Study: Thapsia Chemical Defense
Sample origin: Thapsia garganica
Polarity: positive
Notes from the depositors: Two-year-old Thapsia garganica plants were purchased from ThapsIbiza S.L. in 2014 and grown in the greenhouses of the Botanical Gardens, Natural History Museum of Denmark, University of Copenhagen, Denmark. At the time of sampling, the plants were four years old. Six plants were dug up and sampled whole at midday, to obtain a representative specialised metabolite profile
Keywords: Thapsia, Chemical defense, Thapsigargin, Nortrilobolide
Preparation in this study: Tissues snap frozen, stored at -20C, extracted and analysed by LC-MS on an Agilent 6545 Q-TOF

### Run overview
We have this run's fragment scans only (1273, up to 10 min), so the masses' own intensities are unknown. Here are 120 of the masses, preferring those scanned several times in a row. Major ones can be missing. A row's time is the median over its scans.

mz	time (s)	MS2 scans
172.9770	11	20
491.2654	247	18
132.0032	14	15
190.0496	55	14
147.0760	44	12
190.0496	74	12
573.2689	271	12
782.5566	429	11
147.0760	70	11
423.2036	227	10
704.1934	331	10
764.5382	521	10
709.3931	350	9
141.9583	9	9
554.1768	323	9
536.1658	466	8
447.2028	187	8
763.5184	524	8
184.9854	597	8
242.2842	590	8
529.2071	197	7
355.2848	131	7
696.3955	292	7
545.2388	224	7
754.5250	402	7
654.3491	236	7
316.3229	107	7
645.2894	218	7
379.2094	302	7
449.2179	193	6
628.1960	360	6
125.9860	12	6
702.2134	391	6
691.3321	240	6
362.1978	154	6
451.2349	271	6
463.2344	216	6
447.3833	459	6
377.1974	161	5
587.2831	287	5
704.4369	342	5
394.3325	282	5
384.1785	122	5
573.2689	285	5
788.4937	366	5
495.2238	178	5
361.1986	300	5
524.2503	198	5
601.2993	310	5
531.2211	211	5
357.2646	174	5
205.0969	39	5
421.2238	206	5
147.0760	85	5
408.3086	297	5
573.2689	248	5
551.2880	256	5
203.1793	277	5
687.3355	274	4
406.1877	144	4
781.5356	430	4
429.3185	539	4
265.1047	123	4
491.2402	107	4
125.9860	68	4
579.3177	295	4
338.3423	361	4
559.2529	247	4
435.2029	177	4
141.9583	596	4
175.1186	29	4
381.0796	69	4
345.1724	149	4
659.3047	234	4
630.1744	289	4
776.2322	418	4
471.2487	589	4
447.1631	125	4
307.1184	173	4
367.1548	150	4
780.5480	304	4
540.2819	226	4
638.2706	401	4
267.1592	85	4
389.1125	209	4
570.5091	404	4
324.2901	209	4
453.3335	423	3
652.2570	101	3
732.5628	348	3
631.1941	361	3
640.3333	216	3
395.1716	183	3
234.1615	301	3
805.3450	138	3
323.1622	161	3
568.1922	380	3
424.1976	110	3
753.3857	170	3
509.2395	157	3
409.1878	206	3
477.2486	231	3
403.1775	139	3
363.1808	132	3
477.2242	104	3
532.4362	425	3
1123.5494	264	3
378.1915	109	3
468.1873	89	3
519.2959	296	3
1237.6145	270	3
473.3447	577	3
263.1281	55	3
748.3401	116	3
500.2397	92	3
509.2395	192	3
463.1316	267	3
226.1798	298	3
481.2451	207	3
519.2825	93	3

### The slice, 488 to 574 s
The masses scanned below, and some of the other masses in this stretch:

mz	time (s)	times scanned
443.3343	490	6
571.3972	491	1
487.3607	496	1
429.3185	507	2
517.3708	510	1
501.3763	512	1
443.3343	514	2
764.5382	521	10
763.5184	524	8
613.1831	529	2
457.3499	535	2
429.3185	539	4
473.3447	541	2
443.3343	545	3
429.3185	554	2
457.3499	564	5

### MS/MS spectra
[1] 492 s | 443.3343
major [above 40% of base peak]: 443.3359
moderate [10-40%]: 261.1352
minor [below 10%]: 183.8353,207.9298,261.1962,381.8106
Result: Best ion formula, uncertain: C23H48NaO6+. A better scan would help confirm this.

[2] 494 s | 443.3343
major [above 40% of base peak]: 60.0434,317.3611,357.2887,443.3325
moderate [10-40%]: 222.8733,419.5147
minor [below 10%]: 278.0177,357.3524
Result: Best ion formula, uncertain: C23H48NaO6+. A better scan would help confirm this. Some main peaks are unassigned, so the spectrum may be mixed.

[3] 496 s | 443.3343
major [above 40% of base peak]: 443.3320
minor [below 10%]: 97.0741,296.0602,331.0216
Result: Best ion formula, uncertain: C23H48NaO6+. A better scan would help confirm this.

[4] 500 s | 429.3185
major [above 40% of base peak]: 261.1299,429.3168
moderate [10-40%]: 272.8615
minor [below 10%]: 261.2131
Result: Best ion formula, uncertain: C22H46NaO6+.
Assigned peaks: 261.1299 = C10H22NaO6+ (loss of C12H24); 429.3168 = C22H46NaO6+ precursor

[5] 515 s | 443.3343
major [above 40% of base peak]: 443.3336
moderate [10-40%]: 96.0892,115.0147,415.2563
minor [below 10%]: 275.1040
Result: Best ion formula, uncertain: C23H48NaO6+. A better scan would help confirm this.

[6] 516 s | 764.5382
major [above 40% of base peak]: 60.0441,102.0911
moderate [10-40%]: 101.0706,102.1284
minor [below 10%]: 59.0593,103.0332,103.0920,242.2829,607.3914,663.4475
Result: Small ions: 101.0706 C4H9N2O+, 60.0441 C2H6NO+.

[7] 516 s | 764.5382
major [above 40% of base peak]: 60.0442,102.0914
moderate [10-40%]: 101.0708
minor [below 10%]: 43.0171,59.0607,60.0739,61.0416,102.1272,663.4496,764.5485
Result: Small ions: 102.1272 C6H16N+, 102.0914 C5H12NO+, 101.0708 C4H9N2O+, 60.0442 C2H6NO+.

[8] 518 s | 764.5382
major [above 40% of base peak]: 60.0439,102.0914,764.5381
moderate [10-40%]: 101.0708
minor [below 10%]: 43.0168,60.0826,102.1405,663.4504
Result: Small ions: 102.0914 C5H12NO+, 101.0708 C4H9N2O+, 60.0439 C2H6NO+.

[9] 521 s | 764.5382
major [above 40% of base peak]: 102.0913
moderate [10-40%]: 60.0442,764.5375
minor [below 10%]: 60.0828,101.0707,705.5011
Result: Small ions: 102.0913 C5H12NO+, 101.0707 C4H9N2O+, 60.0442 C2H6NO+.

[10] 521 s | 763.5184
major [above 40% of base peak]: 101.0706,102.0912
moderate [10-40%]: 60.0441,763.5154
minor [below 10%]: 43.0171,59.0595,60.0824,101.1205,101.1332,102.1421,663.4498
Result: Small ions: 102.0912 C5H12NO+, 101.0706 C4H9N2O+, 60.0441 C2H6NO+.

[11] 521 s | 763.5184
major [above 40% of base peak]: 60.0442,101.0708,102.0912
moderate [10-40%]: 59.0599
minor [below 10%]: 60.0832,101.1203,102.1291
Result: Small ions: 102.0912 C5H12NO+, 101.0708 C4H9N2O+, 60.0442 C2H6NO+, 59.0599 C2H7N2+.

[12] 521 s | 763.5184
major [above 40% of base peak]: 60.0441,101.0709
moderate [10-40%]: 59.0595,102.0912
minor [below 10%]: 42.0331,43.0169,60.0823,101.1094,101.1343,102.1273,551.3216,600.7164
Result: Small ions: 102.1273 C6H16N+, 102.0912 C5H12NO+, 101.0709 C4H9N2O+, 60.0441 C2H6NO+, 59.0595 C2H7N2+.

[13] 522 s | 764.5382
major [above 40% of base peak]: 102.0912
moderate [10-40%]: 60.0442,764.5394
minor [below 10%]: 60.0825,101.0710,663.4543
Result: Small ions: 102.0912 C5H12NO+, 101.0710 C4H9N2O+, 60.0442 C2H6NO+.

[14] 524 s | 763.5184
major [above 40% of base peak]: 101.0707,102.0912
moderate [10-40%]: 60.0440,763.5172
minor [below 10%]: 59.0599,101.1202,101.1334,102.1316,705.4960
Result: Small ions: 102.0912 C5H12NO+, 101.0707 C4H9N2O+, 60.0440 C2H6NO+.

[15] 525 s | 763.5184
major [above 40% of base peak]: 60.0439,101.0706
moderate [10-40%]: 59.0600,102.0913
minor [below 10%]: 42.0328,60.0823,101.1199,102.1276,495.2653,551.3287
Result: Small ions: 102.0913 C5H12NO+, 101.0706 C4H9N2O+, 60.0439 C2H6NO+, 59.0600 C2H7N2+.

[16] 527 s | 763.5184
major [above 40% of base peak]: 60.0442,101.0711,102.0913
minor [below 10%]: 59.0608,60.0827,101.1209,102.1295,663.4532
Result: Small ions: 102.0913 C5H12NO+, 101.0711 C4H9N2O+, 60.0442 C2H6NO+, 59.0608 C2H7N2+.

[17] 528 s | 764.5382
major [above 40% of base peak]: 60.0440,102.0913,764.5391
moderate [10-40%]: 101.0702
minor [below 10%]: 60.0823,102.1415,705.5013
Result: Small ions: 102.0913 C5H12NO+, 101.0702 C4H9N2O+, 60.0440 C2H6NO+.

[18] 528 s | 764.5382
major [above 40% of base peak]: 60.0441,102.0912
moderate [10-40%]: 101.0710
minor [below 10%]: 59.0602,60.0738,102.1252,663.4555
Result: Small ions: 102.0912 C5H12NO+, 101.0710 C4H9N2O+, 60.0441 C2H6NO+.

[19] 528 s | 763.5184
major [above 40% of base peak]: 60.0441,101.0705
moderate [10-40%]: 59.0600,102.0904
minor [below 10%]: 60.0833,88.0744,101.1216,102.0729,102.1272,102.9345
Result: Small ions: 102.1272 C6H16N+, 101.0705 C4H9N2O+, 60.0441 C2H6NO+, 59.0600 C2H7N2+.

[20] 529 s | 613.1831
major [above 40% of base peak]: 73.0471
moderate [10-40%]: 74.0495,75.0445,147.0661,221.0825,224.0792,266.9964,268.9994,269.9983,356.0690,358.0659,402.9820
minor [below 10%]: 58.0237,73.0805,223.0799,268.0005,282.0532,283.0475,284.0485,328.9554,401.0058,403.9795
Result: Reads as siloxane background ion. A better scan would help confirm this.

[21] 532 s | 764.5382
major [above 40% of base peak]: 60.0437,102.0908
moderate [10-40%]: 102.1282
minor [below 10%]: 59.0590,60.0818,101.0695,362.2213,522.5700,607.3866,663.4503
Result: Small ions: 102.1282 C6H16N+, 60.0437 C2H6NO+.

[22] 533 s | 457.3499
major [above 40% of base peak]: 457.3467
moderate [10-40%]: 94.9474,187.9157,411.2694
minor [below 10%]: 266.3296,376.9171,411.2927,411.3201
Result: Best ion formula, uncertain: C24H50NaO6+. A better scan would help confirm this.

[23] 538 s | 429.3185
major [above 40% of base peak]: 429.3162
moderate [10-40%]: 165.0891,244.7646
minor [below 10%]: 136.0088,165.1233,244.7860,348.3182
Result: Best ion formula, uncertain: C22H46NaO6+. A better scan would help confirm this.

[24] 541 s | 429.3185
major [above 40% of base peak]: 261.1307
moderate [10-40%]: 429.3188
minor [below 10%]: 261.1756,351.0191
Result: Best ion formula, uncertain: C22H46NaO6+.
Assigned peaks: 261.1307 = C10H22NaO6+ (loss of C12H24); 429.3188 = C22H46NaO6+ precursor

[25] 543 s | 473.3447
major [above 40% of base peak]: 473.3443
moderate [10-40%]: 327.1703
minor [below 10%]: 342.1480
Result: Best ion formula, uncertain: C24H50NaO7+. A better scan would help confirm this.

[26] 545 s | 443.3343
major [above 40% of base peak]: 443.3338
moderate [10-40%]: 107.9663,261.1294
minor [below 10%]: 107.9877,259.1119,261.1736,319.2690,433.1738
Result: Best ion formula, uncertain: C23H48NaO6+.
Structure candidates for C23H48O6 [M+Na]+, most likely first: 2-[2-[2-[2-(2-tridecoxyethoxy)ethoxy]ethoxy]ethoxy]ethanol, CCCCCCCCCCCCCOCCOCCOCCOCCOCCO 0.17; CCCCCCCCC(CCCC)OCCOCCOCCOCCOCCO 0.07; CCCCCCCC(CCCCC)OCCOCCOCCOCCOCCO 0.05; CCCCCCCCCC(CCC)OCCOCCOCCOCCOCCO 0.04; not listed 0.67
Assigned peaks: 261.1294 = C10H22NaO6+ (loss of C13H26); 443.3338 = C23H48NaO6+ precursor

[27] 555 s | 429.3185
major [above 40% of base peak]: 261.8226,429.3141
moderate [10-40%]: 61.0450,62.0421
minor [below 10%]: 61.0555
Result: Best ion formula, uncertain: C22H46NaO6+. A better scan would help confirm this.

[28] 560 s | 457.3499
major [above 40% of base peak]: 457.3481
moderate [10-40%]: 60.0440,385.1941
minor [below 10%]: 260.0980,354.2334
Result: Best ion formula, uncertain: C24H50NaO6+. A better scan would help confirm this.

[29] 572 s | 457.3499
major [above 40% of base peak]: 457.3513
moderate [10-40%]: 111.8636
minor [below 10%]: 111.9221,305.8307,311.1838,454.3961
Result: The ion is C24H50NaO6+. A better scan would help confirm this.

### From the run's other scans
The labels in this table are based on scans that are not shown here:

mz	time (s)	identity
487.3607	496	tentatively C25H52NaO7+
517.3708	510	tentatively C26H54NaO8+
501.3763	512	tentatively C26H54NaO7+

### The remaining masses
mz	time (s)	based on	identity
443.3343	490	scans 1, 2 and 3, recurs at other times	tentatively C23H48NaO6+ (perhaps background, or a peak's tail)
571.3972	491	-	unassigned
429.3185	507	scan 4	tentatively C22H46NaO6+
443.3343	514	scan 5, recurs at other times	tentatively C23H48NaO6+ (perhaps background, or a peak's tail)
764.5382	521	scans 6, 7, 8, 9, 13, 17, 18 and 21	unassigned
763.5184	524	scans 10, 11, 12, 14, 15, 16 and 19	unassigned
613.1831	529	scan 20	probably a siloxane background ion
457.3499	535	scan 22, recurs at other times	tentatively C24H50NaO6+ (perhaps background, or a peak's tail)
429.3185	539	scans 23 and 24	tentatively C22H46NaO6+
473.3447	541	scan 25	tentatively C24H50NaO7+
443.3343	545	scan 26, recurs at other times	tentatively C23H48NaO6+ (perhaps background, or a peak's tail)
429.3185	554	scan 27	tentatively C22H46NaO6+
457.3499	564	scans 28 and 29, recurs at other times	tentatively C24H50NaO6+ (perhaps background, or a peak's tail)